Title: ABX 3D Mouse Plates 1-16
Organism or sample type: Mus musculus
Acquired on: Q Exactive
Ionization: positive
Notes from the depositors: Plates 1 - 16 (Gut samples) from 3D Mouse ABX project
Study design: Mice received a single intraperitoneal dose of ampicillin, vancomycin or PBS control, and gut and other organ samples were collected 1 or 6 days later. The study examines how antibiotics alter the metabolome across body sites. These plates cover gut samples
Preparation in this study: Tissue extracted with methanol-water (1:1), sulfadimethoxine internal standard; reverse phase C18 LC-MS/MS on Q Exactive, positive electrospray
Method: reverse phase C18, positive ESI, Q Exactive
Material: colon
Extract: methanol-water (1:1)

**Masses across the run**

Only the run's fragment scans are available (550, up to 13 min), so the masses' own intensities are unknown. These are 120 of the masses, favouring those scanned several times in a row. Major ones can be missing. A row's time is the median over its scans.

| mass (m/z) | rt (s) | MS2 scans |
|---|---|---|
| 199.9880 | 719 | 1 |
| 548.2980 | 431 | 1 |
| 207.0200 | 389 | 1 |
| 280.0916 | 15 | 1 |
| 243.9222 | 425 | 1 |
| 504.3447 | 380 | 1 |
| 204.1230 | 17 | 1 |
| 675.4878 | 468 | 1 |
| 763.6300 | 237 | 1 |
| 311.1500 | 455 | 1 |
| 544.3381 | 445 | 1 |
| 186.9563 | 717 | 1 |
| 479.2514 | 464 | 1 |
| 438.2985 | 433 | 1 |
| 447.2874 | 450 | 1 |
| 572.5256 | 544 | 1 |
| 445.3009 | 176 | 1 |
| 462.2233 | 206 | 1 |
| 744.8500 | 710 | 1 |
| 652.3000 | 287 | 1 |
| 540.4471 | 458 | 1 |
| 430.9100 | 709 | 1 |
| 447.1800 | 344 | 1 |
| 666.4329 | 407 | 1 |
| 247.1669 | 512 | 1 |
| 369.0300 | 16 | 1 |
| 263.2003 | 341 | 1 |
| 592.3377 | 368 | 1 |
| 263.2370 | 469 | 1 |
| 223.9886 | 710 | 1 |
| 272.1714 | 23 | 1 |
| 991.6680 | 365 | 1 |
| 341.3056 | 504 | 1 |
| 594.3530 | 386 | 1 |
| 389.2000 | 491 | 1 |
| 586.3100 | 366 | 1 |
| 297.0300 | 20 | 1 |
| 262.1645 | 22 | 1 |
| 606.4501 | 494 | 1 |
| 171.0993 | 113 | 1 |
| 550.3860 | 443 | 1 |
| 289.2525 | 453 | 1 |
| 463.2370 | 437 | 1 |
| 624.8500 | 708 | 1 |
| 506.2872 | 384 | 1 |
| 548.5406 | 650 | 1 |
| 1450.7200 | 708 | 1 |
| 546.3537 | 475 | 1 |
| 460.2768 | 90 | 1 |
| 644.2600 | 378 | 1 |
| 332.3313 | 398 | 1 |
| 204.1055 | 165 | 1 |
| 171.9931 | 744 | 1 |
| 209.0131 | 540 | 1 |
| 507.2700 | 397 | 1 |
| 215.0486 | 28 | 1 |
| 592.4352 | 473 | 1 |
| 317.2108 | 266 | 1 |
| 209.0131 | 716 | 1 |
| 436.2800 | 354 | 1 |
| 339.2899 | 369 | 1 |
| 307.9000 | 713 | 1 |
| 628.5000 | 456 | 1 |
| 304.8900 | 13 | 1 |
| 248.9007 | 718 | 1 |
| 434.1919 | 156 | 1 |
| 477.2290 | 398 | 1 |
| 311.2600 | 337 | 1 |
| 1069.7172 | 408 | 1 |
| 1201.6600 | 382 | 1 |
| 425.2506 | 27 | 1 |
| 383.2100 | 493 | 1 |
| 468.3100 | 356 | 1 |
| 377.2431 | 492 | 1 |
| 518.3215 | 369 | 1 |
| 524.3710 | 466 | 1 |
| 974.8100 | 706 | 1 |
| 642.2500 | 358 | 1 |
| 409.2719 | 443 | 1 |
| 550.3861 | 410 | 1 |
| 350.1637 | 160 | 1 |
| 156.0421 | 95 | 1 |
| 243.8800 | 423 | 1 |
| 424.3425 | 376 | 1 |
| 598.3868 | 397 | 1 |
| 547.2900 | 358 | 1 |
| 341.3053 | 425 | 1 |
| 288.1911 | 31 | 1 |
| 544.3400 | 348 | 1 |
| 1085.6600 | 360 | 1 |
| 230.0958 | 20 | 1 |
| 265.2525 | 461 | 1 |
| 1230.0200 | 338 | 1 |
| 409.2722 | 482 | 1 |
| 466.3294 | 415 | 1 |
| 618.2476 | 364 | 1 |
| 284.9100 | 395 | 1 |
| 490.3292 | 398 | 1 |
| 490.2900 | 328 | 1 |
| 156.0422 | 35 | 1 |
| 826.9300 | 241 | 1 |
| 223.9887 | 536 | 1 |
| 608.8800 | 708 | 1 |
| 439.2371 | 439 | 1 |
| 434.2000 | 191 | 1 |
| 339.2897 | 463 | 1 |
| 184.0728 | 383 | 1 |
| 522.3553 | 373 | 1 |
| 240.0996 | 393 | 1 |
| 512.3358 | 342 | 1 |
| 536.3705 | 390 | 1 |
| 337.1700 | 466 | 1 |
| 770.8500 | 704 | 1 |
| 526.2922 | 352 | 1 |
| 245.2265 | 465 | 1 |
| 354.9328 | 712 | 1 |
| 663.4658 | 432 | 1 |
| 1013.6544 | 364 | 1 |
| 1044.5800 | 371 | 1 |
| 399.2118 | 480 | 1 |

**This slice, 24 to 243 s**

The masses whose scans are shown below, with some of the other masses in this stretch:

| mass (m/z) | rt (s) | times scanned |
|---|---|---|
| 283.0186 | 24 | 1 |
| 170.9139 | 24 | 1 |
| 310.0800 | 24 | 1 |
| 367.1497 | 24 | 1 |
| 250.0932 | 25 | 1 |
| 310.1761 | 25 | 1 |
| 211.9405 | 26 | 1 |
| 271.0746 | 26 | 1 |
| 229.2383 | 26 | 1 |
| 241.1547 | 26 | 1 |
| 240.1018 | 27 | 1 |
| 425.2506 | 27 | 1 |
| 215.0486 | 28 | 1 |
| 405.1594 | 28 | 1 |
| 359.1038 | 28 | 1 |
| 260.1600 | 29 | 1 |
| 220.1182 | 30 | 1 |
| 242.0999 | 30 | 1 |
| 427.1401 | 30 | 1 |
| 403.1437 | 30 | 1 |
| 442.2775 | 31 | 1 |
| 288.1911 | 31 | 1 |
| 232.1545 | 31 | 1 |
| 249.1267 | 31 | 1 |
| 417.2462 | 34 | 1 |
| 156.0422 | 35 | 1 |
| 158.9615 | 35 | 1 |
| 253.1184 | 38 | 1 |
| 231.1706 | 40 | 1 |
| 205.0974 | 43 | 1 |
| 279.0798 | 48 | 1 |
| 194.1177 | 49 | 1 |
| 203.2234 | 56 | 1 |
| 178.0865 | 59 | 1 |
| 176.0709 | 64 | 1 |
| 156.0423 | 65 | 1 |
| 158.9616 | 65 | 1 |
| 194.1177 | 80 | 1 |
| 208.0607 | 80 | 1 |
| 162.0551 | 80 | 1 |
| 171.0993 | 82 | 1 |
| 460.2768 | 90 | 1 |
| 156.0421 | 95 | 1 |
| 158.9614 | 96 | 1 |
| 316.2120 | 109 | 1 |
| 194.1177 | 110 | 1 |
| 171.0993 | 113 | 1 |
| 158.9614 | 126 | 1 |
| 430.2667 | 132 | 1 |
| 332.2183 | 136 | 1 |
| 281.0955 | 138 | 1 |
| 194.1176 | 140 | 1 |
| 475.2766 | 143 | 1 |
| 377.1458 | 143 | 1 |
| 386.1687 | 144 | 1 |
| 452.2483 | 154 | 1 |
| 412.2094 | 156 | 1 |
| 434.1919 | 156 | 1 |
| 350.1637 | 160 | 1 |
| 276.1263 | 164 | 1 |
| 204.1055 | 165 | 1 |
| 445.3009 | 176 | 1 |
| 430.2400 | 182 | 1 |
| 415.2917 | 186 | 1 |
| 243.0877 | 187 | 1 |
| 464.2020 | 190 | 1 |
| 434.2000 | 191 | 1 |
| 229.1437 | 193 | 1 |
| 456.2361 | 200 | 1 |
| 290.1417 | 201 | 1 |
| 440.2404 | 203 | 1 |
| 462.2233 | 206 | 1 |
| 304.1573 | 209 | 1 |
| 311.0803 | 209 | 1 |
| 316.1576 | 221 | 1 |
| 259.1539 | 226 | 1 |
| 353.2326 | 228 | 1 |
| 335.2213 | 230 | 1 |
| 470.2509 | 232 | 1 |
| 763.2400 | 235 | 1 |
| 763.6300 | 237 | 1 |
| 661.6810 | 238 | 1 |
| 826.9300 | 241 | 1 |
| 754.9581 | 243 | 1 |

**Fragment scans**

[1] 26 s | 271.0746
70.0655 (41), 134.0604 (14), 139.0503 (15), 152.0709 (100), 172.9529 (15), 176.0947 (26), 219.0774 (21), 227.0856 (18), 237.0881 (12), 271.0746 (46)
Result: Tentative composition C11H15N2O4S+.
Peak formulas, by exact mass:
70.0655 = C4H8N+
134.0604 = C8H8NO+
139.0503 = C6H7N2O2+
152.0709 = C8H10NO2+
176.0947 = C10H12N2O+•
219.0774 = C11H11N2O3+
227.0856 = C10H15N2O2S+ loss of CO2
237.0881 = C11H13N2O4+ loss of H2S
271.0746 = C11H15N2O4S+ (precursor)
Candidates for C11H14N2O4S [M+H]+, with the chance of each:
Cc1ncc(CO)c(C2NC(C(=O)O)CS2)c1O, p=0.33
other, p=0.67

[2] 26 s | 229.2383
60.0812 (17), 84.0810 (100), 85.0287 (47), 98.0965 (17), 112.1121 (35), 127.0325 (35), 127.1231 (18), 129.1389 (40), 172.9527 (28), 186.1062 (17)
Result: Likely formula C12H28N4 ([M+H]+, ion C12H29N4+). Likely class: Organonitrogen compounds.
Peak formulas, by exact mass:
60.0812 = C3H10N+
84.0810 = C5H10N+
98.0965 = C6H12N+
112.1121 = C7H14N+
127.1231 = C7H15N2+
129.1389 = C7H17N2+
Candidates for C12H28N4 [M+H]+, with the chance of each:
CC=NCCCNCCCCNCCCN, p=0.10
1,4,8,13-tetrazacyclohexadecane, C1CCNCCCNCCNCCCNC1, p=0.07
other, p=0.83

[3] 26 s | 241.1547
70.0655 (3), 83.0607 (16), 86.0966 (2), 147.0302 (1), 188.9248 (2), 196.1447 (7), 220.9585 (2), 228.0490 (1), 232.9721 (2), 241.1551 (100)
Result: Ion formula C12H21N2O3+; adduct and structure open. Likely class: Carboxylic acids and derivatives. A better scan would help confirm this.
Peak formulas, by exact mass:
70.0655 = C4H8N+
83.0607 = C4H7N2+
86.0966 = C5H12N+
241.1551 = C12H21N2O3+ (precursor)
Candidates for C12H20N2O3 [M+H]+, with the chance of each:
6-amino-2-(hex-5-ynoylamino)hexanoic acid, C#CCCCC(=O)NC(CCCCN)C(=O)O, p=0.10
O=C(NC1(C(=O)O)CCCC1)C1CCCCN1, p=0.05
other, p=0.85

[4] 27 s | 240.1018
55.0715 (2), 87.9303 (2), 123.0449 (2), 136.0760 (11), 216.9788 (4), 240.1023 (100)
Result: Tentative composition C15H14NO2+.
Peak formulas, by exact mass:
123.0449 = C7H7O2+
136.0760 = C8H10NO+
240.1023 = C15H14NO2+ (precursor)
Candidates, with the chance of each:
2-(3-acetylpyridin-1-ium-1-yl)-1-phenylethanone, CC(=O)c1ccc[n+](CC(=O)c2ccccc2)c1 as [M]+, p=0.06
1-[4-[(2-hydroxyphenyl)methylideneamino]phenyl]ethanone, CC(=O)c1ccc(N=Cc2ccccc2O)cc1 as [M+H]+, p=0.04
other, p=0.90

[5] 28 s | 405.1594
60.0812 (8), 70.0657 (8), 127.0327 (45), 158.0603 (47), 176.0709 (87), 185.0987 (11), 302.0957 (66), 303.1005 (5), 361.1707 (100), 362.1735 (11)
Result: Ranked ion formulas (unconfirmed): C19H25N4O4S+, score 0.59. Top candidate: [M+H]+ of C19H24N4O4S. Under C19H25N4O4S+: fragments: 361.1707 C18H25N4O2S+, 302.0957 C15H16N3O2S+, 176.0709 C10H10NO2+, 158.0603 C10H8NO+, 127.0327 C5H7N2S+, 70.0657 C4H8N+, 60.0812 C3H10N+. Mass differences fit CO2 to 361.1707.

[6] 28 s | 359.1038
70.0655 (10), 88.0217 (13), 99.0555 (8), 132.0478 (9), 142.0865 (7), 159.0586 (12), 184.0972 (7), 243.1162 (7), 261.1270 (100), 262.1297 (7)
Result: [M+H]+ of C11H23N2O7PS, probably Phosphopantetheine, CC(C)(COP(=O)(O)O)C(O)C(=O)NCCC(=O)NCCS.
Peak formulas, by exact mass:
70.0655 = C4H8N+
88.0217 = C3H6NS+
99.0555 = C4H7N2O+
132.0478 = C5H10NOS+
142.0865 = C7H12NO2+
159.0586 = C6H11N2OS+
184.0972 = C9H14NO3+
261.1270 = C11H21N2O3S+ loss of H3PO4
Candidates for C11H23N2O7PS [M+H]+, with the chance of each:
Phosphopantetheine, CC(C)(COP(=O)(O)O)C(O)C(=O)NCCC(=O)NCCS, p=0.78
other, p=0.22

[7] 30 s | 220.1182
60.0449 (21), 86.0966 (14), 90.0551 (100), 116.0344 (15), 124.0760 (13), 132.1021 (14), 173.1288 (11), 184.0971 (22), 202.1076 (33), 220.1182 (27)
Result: Neutral formula C9H17NO5 ([M+H]+); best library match pantothenic acid, SMILES CC(C)(CO)C(O)C(=O)NCCC(=O)O. Class: Organic oxygen compounds / Organooxygen compounds.
Peak formulas, by exact mass:
86.0966 = C5H12N+
90.0551 = C3H8NO2+
116.0344 = C4H6NO3+
124.0760 = C7H10NO+
184.0971 = C9H14NO3+ loss of 2 H2O
202.1076 = C9H16NO4+ loss of H2O
220.1182 = C9H18NO5+ (precursor)

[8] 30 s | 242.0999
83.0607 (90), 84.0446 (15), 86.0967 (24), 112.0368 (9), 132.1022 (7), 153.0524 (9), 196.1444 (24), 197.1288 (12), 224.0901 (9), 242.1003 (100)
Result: Comes out with scan 7, and the two masses fit one molecule, C9H17NO5, as [M+H]+ there and [M+Na]+ here. So this ion is probably C9H17NNaO5+.

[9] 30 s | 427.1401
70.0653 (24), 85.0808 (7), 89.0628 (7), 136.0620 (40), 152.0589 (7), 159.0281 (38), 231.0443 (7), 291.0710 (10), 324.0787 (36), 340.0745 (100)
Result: Fragments with one fitting formula: 136.0620 C5H6N5+, 70.0653 C4H8N+.

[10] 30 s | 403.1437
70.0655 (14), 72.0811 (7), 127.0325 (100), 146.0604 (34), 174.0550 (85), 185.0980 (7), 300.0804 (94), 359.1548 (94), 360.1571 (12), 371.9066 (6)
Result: Ranked ion formulas (unconfirmed): C19H23N4O4S+, score 0.77. Top candidate: [M+H]+ of C19H22N4O4S. Under C19H23N4O4S+: assigned product ions: 359.1548 C18H23N4O2S+, 300.0804 C15H14N3O2S+, 174.0550 C10H8NO2+, 146.0604 C9H8NO+, 127.0325 C5H7N2S+, 72.0811 C4H10N+, 70.0655 C4H8N+. Mass differences fit CO2 to 359.1548.

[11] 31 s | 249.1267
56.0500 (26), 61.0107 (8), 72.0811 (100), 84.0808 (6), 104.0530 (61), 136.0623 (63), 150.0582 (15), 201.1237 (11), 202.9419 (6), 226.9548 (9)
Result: Tentatively CSCCC(NC(=O)C(N)C(C)C)C(=O)O or a related isomer (C10H20N2O3S, [M+H]+). Likely class: Carboxylic acids and derivatives.
Peak formulas, by exact mass:
56.0500 = C3H6N+
61.0107 = C2H5S+
72.0811 = C4H10N+
84.0808 = C5H10N+
104.0530 = C4H10NS+
150.0582 = C5H12NO2S+ loss of C5H9NO
201.1237 = C9H17N2O3+ loss of CH4S

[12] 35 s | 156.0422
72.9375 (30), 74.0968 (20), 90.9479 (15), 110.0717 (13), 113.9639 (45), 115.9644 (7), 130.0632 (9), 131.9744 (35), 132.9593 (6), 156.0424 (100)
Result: Reads as inorganic or metal-containing ion. A better scan would help confirm this.

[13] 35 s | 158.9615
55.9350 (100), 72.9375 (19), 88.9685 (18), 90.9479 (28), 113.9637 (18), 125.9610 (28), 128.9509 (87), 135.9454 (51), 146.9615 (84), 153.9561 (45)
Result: Reads as salt cluster ion.

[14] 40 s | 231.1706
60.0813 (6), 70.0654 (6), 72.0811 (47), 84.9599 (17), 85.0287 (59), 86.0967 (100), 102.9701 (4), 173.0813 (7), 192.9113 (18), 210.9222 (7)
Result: Likely formula C11H22N2O3 ([M+H]+, ion C11H23N2O3+). Likely class: Carboxylic acids and derivatives.
Peak formulas, by exact mass:
60.0813 = C3H10N+
70.0654 = C4H8N+
72.0811 = C4H10N+
85.0287 = C4H5O2+
86.0967 = C5H12N+
Candidates for C11H22N2O3 [M+H]+, with the chance of each:
Valylleucine, CC(C)CC(NC(=O)C(N)C(C)C)C(=O)O, p=0.18
ValylIsoleucine, CCC(C)C(NC(=O)C(N)C(C)C)C(=O)O, p=0.08
other, p=0.74

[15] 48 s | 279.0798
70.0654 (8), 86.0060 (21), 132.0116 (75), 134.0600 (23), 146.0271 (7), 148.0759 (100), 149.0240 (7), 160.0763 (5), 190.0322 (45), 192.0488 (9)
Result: Tentatively O=C(O)C1CSC(Cc2c[nH]c3ccc(O)cc23)N1 (C13H14N2O3S, [M+H]+).
Peak formulas, by exact mass:
70.0654 = C4H8N+
86.0060 = C3H4NS+
132.0116 = C4H6NO2S+
134.0600 = C8H8NO+
146.0271 = C5H8NO2S+
148.0759 = C9H10NO+
149.0240 = C8H5O3+
160.0763 = C10H10NO+
190.0322 = C10H8NOS+ loss of C3H7NO2
192.0488 = C10H10NOS+ loss of C3H5NO2
Candidates for C13H14N2O3S [M+H]+, with the chance of each:
O=C(O)C1CSC(Cc2c[nH]c3ccc(O)cc23)N1, p=0.64
other, p=0.36

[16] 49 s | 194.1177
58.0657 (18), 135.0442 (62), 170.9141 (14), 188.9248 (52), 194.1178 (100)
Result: Tentatively (4-carboxyphenyl)methyl-trimethylazanium, C[N+](C)(C)Cc1ccc(C(=O)O)cc1 or a related isomer (C11H16NO2, [M]+). Likely class: Benzene and substituted derivatives.
Peak formulas, by exact mass:
58.0657 = C3H8N+
135.0442 = C8H7O2+ loss of C3H9N
194.1178 = C11H16NO2+ (precursor)
Candidates for C11H16NO2 [M]+, with the chance of each:
(4-carboxyphenyl)methyl-trimethylazanium, C[N+](C)(C)Cc1ccc(C(=O)O)cc1, p=0.43
(3-carboxyphenyl)methyl-trimethylazanium, C[N+](C)(C)Cc1cccc(C(=O)O)c1, p=0.03
other, p=0.54

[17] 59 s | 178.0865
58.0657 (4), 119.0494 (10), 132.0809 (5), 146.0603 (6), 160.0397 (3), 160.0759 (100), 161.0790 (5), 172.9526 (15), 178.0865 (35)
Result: [M+H]+ of C10H11NO2, probably 5-Hydroxytryptophol, OCCc1c[nH]c2ccc(O)cc12.
Peak formulas, by exact mass:
119.0494 = C8H7O+ loss of C2H5NO
132.0809 = C9H10N+ loss of CH2O2
146.0603 = C9H8NO+ loss of CH4O
160.0759 = C10H10NO+ loss of H2O
178.0865 = C10H12NO2+ (precursor)
Candidates for C10H11NO2 [M+H]+, with the chance of each:
5-Hydroxytryptophol, OCCc1c[nH]c2ccc(O)cc12, p=0.74
other, p=0.26

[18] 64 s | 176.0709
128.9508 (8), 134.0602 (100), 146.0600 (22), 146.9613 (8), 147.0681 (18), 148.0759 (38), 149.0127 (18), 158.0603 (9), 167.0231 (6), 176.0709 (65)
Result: [M+H]+ of C10H9NO2, probably 5-Hydroxyindoleacetaldehyde, O=CCc1c[nH]c2ccc(O)cc12. Likely class: Indoles and derivatives.
Peak formulas, by exact mass:
134.0602 = C8H8NO+ loss of C2H2O
146.0600 = C9H8NO+ loss of CH2O
147.0681 = C9H9NO+•
148.0759 = C9H10NO+ loss of CO
158.0603 = C10H8NO+ loss of H2O
176.0709 = C10H10NO2+ (precursor)
Candidates for C10H9NO2 [M+H]+, with the chance of each:
5-Hydroxyindoleacetaldehyde, O=CCc1c[nH]c2ccc(O)cc12, p=0.74
other, p=0.26

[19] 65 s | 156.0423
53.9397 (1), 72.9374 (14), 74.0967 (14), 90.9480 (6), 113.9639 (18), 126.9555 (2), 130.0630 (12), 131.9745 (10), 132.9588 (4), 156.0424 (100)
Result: Reads as inorganic or metal-containing ion. A better scan would help confirm this.

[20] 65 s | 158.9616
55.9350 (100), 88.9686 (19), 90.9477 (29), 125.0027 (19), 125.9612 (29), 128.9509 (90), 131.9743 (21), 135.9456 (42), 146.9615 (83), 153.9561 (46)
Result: Reads as salt cluster ion.

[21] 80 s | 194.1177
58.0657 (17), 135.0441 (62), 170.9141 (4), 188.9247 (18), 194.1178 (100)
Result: Tentatively (4-carboxyphenyl)methyl-trimethylazanium, C[N+](C)(C)Cc1ccc(C(=O)O)cc1 or a related isomer (C11H16NO2, [M]+). Likely class: Benzene and substituted derivatives.
Peak formulas, by exact mass:
58.0657 = C3H8N+
135.0441 = C8H7O2+ loss of C3H9N
194.1178 = C11H16NO2+ (precursor)
Candidates for C11H16NO2 [M]+, with the chance of each:
(4-carboxyphenyl)methyl-trimethylazanium, C[N+](C)(C)Cc1ccc(C(=O)O)cc1, p=0.43
(3-carboxyphenyl)methyl-trimethylazanium, C[N+](C)(C)Cc1cccc(C(=O)O)c1, p=0.03
other, p=0.54

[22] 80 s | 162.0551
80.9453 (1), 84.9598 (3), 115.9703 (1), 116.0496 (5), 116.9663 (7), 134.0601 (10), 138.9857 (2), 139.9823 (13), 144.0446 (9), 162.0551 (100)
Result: Likely formula C9H7NO2 ([M+H]+, ion C9H8NO2+).

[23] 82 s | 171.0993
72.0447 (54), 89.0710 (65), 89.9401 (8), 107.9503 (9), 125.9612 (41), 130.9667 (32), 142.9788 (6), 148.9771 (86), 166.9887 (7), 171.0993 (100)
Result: No annotation.

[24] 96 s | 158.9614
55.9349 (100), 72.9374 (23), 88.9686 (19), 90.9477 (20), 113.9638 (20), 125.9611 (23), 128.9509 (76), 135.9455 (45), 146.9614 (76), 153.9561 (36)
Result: Reads as salt cluster ion.

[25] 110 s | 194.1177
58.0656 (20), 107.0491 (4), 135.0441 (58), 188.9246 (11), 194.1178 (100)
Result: Tentatively (4-carboxyphenyl)methyl-trimethylazanium, C[N+](C)(C)Cc1ccc(C(=O)O)cc1 (C11H16NO2, [M]+).
Peak formulas, by exact mass:
58.0656 = C3H8N+
107.0491 = C7H7O+ loss of C4H9NO
135.0441 = C8H7O2+ loss of C3H9N
194.1178 = C11H16NO2+ (precursor)
Candidates for C11H16NO2 [M]+, with the chance of each:
(4-carboxyphenyl)methyl-trimethylazanium, C[N+](C)(C)Cc1ccc(C(=O)O)cc1, p=0.57
(3-carboxyphenyl)methyl-trimethylazanium, C[N+](C)(C)Cc1cccc(C(=O)O)c1, p=0.06
other, p=0.37

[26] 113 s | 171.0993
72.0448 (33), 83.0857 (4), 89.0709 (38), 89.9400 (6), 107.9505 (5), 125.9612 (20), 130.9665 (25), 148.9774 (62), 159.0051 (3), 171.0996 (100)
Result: Unknown.

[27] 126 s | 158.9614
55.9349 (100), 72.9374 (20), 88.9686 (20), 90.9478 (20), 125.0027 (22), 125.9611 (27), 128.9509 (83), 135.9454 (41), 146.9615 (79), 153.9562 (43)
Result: Reads as salt cluster ion.

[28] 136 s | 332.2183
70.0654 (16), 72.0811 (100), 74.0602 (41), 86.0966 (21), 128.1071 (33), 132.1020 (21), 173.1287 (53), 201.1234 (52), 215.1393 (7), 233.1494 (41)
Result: Likely formula C15H29N3O5 ([M+H]+, ion C15H30N3O5+). Likely class: Polypeptides.
Peak formulas, by exact mass:
70.0654 = C4H8N+
72.0811 = C4H10N+
74.0602 = C3H8NO+
86.0966 = C5H12N+
128.1071 = C7H14NO+
132.1020 = C6H14NO2+
173.1287 = C8H17N2O2+
201.1234 = C9H17N2O3+
215.1393 = C10H19N2O3+
233.1494 = C10H21N2O4+ loss of C5H9NO
Candidates for C15H29N3O5 [M+H]+, with the chance of each:
Val-Thr-Leu, CC(C)CC(NC(=O)C(NC(=O)C(N)C(C)C)C(C)O)C(=O)O, p=0.16
Val-Thr-Ile, CCC(C)C(NC(=O)C(NC(=O)C(N)C(C)C)C(C)O)C(=O)O, p=0.06
other, p=0.78

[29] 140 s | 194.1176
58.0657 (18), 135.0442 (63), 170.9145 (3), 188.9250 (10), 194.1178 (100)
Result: Tentatively (4-carboxyphenyl)methyl-trimethylazanium, C[N+](C)(C)Cc1ccc(C(=O)O)cc1 (C11H16NO2, [M]+).
Peak formulas, by exact mass:
58.0657 = C3H8N+
135.0442 = C8H7O2+ loss of C3H9N
194.1178 = C11H16NO2+ (precursor)
Candidates for C11H16NO2 [M]+, with the chance of each:
(4-carboxyphenyl)methyl-trimethylazanium, C[N+](C)(C)Cc1ccc(C(=O)O)cc1, p=0.57
(3-carboxyphenyl)methyl-trimethylazanium, C[N+](C)(C)Cc1cccc(C(=O)O)c1, p=0.06
other, p=0.37

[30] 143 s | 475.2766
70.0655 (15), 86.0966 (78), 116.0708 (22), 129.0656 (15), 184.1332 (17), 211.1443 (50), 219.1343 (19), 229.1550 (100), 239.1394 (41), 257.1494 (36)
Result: Tentative composition C21H39N4O8+.
Peak formulas, by exact mass:
70.0655 = C4H8N+
86.0966 = C5H12N+
116.0708 = C5H10NO2+
129.0656 = C5H9N2O2+
184.1332 = C10H18NO2+
211.1443 = C11H19N2O2+
219.1343 = C9H19N2O4+
229.1550 = C11H21N2O3+
239.1394 = C12H19N2O3+
257.1494 = C12H21N2O4+

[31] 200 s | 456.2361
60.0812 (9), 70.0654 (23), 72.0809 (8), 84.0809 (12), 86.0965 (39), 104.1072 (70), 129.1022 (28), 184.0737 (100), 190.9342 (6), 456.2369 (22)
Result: A weak lead: LPC 11:1;O2, C19H38NO9P, [M+H]+.
Peak formulas, by exact mass:
60.0812 = C3H10N+
70.0654 = C4H8N+
72.0809 = C4H10N+
84.0809 = C5H10N+
86.0965 = C5H12N+
104.1072 = C5H14NO+
184.0737 = C5H15NO4P+
456.2369 = C19H39NO9P+ (precursor)

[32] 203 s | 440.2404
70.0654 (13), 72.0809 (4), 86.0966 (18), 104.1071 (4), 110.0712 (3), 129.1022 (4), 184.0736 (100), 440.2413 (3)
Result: [M+H]+ of PC 11:0, C19H38NO8P.
Peak formulas, by exact mass:
70.0654 = C4H8N+
86.0966 = C5H12N+
104.1071 = C5H14NO+
184.0736 = C5H15NO4P+
440.2413 = C19H39NO8P+ (precursor)

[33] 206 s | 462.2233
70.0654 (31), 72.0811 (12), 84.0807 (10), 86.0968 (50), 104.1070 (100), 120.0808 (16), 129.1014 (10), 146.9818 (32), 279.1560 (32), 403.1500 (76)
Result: Appears at about the same time as scan 32, and together they fit one molecule, C19H38NO8P, as [M+H]+ there and [M+Na]+ here. Probably PC 11:0, C19H38NO8P, as [M+Na]+.
Peak formulas, by exact mass:
70.0654 = C4H8N+
72.0811 = C4H10N+
84.0807 = C5H10N+
86.0968 = C5H12N+
104.1070 = C5H14NO+
120.0808 = C8H10N+
146.9818 = C2H5NaO4P+
279.1560 = C14H24NaO4+
403.1500 = C16H29NaO8P+ loss of C3H9N

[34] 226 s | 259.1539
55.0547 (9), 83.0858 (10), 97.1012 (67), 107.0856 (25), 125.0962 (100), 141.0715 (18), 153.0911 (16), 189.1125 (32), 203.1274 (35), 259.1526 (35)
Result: Likely formula C13H22O5 ([M+H]+, ion C13H23O5+).
Peak formulas, by exact mass:
55.0547 = C4H7+
83.0858 = C6H11+
97.1012 = C7H13+
107.0856 = C8H11+
125.0962 = C8H13O+
153.0911 = C9H13O2+
189.1125 = C9H17O4+ loss of C4H6O
203.1274 = C10H19O4+ loss of C3H4O
259.1526 = C13H23O5+ (precursor)
Candidates for C13H22O5 [M+H]+, with the chance of each:
COC(=O)CCCCCCCC(=O)OCC1CO1 (in silico), p=0.05
9-[(3-methyloxiran-2-yl)methoxy]-9-oxononanoic acid, CC1OC1COC(=O)CCCCCCCC(=O)O, p=0.04
10-(oxiran-2-ylmethoxy)-10-oxodecanoic acid, O=C(O)CCCCCCCCC(=O)OCC1CO1, p=0.03
other, p=0.88

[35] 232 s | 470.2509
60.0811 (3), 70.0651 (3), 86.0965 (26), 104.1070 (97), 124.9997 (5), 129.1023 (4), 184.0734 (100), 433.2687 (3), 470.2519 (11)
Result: A weak lead: LPC 12:1;O2, C20H40NO9P, [M+H]+.
Peak formulas, by exact mass:
86.0965 = C5H12N+
104.1070 = C5H14NO+
124.9997 = C2H6O4P+
184.0734 = C5H15NO4P+
470.2519 = C20H41NO9P+ (precursor)

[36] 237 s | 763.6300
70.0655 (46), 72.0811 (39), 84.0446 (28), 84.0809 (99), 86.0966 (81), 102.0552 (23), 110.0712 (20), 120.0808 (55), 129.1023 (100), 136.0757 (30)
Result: Fragments with one fitting formula: 136.0757 C8H10NO+, 129.1023 C6H13N2O+, 120.0808 C8H10N+, 110.0712 C5H8N3+, 102.0552 C4H8NO2+, 86.0966 C5H12N+, 84.0809 C5H10N+, 84.0446 C4H6NO+, 72.0811 C4H10N+, 70.0655 C4H8N+.

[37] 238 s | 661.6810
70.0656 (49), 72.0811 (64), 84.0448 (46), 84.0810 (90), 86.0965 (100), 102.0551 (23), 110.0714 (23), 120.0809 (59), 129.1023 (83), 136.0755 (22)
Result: Fragments with one fitting formula: 129.1023 C6H13N2O+, 120.0809 C8H10N+, 110.0714 C5H8N3+, 102.0551 C4H8NO2+, 86.0965 C5H12N+, 84.0810 C5H10N+, 84.0448 C4H6NO+, 72.0811 C4H10N+, 70.0656 C4H8N+.

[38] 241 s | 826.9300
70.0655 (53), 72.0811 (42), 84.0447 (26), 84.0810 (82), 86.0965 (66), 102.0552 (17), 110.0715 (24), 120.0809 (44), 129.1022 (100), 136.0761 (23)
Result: Fragments with one fitting formula: 136.0761 C8H10NO+, 129.1022 C6H13N2O+, 120.0809 C8H10N+, 110.0715 C5H8N3+, 102.0552 C4H8NO2+, 86.0965 C5H12N+, 84.0810 C5H10N+, 84.0447 C4H6NO+, 72.0811 C4H10N+, 70.0655 C4H8N+.

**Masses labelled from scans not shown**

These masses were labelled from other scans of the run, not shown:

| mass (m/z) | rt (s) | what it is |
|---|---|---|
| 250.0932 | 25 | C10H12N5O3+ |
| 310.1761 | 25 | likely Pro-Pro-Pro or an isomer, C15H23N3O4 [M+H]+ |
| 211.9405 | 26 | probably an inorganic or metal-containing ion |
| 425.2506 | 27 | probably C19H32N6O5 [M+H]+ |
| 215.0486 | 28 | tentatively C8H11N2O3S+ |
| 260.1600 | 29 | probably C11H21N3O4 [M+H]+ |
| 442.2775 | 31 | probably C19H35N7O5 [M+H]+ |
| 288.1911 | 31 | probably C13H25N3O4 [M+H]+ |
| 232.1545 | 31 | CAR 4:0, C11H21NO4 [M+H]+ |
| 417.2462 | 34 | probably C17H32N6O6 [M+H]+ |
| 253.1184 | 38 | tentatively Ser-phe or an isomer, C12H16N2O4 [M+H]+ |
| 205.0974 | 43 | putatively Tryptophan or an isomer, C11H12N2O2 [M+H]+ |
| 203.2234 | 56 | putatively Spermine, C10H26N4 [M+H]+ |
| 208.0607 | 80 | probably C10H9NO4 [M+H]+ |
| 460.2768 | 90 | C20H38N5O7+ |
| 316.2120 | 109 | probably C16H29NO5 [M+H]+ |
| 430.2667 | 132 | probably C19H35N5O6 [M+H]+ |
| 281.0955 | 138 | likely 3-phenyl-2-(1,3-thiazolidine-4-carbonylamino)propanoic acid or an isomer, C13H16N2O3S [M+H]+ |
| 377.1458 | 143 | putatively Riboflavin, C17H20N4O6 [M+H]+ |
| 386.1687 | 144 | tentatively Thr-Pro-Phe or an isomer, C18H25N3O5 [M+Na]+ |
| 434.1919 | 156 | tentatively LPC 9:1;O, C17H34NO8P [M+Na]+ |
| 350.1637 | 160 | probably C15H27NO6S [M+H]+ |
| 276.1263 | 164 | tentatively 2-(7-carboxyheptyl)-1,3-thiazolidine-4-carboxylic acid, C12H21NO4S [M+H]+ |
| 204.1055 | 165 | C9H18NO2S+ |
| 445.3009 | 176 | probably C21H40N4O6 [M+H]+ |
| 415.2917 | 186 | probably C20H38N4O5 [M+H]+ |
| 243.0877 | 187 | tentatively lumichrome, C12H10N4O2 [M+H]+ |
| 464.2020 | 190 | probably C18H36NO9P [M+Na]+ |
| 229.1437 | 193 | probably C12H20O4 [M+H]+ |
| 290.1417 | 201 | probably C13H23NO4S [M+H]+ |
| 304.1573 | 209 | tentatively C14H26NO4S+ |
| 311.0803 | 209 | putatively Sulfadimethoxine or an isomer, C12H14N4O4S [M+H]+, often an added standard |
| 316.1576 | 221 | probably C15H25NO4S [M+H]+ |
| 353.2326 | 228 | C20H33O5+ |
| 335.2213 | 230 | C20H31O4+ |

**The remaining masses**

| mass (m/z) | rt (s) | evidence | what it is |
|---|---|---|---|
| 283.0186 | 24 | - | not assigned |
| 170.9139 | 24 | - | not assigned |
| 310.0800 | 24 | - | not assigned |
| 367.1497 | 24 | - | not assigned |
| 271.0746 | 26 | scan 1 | tentatively C11H15N2O4S+ |
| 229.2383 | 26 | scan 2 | probably C12H28N4 [M+H]+ |
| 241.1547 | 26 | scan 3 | probably C12H21N2O3+ |
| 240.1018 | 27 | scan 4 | tentatively C15H14NO2+ |
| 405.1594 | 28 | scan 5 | not assigned |
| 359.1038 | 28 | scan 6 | likely Phosphopantetheine, C11H23N2O7PS [M+H]+ |
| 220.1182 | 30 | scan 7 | putatively pantothenic acid, C9H17NO5 [M+H]+ |
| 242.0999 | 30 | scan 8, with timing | probably [M+Na]+ of the molecule that gives 220.1182 (putatively pantothenic acid) |
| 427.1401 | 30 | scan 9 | not assigned |
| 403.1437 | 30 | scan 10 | not assigned |
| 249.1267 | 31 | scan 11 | tentatively CSCCC(NC(=O)C(N)C(C)C)C(=O)O or an isomer, C10H20N2O3S [M+H]+ |
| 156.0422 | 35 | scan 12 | probably an inorganic or metal-containing ion |
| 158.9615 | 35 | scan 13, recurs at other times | probably a salt cluster ion (perhaps background, or a peak's tail) |
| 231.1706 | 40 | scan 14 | probably C11H22N2O3 [M+H]+ |
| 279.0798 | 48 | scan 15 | tentatively O=C(O)C1CSC(Cc2c[nH]c3ccc(O)cc23)N1, C13H14N2O3S [M+H]+ |
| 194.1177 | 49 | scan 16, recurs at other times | tentatively (4-carboxyphenyl)methyl-trimethylazanium or an isomer, C11H16NO2 [M]+, usually a lab contaminant (perhaps background, or a peak's tail) |
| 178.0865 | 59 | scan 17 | likely 5-Hydroxytryptophol, C10H11NO2 [M+H]+ |
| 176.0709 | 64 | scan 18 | likely 5-Hydroxyindoleacetaldehyde, C10H9NO2 [M+H]+ |
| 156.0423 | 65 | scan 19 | probably an inorganic or metal-containing ion |
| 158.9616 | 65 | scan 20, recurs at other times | probably a salt cluster ion (perhaps background, or a peak's tail) |
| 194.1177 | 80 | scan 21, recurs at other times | tentatively (4-carboxyphenyl)methyl-trimethylazanium or an isomer, C11H16NO2 [M]+, usually a lab contaminant (perhaps background, or a peak's tail) |
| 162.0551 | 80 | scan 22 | probably C9H7NO2 [M+H]+ |
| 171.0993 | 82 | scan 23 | not assigned |
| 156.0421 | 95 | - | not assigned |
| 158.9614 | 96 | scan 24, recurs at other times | probably a salt cluster ion (perhaps background, or a peak's tail) |
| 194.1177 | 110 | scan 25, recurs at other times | tentatively (4-carboxyphenyl)methyl-trimethylazanium, C11H16NO2 [M]+, usually a lab contaminant (perhaps background, or a peak's tail) |
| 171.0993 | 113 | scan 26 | not assigned |
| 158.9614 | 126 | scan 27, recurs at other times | probably a salt cluster ion (perhaps background, or a peak's tail) |
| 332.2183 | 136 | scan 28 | probably C15H29N3O5 [M+H]+ |
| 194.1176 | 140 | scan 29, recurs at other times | tentatively (4-carboxyphenyl)methyl-trimethylazanium, C11H16NO2 [M]+, usually a lab contaminant (perhaps background, or a peak's tail) |
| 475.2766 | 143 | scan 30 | tentatively C21H39N4O8+ |
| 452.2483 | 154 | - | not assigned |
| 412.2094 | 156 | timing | probably [M+H]+ of the molecule that gives 434.1919 (tentatively LPC 9:1;O) |
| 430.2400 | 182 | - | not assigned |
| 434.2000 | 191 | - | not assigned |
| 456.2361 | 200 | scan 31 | tentatively LPC 11:1;O2, C19H38NO9P [M+H]+ |
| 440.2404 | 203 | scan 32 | PC 11:0, C19H38NO8P [M+H]+ |
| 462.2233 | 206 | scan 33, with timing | probably [M+Na]+ of the molecule that gives 440.2404 (PC 11:0) |
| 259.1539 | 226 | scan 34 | probably C13H22O5 [M+H]+ |
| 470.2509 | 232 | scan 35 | tentatively LPC 12:1;O2, C20H40NO9P [M+H]+ |
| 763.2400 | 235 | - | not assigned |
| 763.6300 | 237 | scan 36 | not assigned |
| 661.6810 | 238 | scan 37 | not assigned |
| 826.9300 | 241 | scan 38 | not assigned |
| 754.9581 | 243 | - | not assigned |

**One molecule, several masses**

- At 30 s, 2 masses probably come from one molecule, putatively pantothenic acid (C9H17NO5): 220.1182 [M+H]+ and 242.0999 [M+Na]+.
- At 156 s, 2 masses probably come from one molecule, tentatively LPC 9:1;O (C17H34NO8P): 434.1919 [M+Na]+ and 412.2094 [M+H]+.
- At 203 s, 2 masses probably come from one molecule, PC 11:0 (C19H38NO8P): 440.2404 [M+H]+ and 462.2233 [M+Na]+.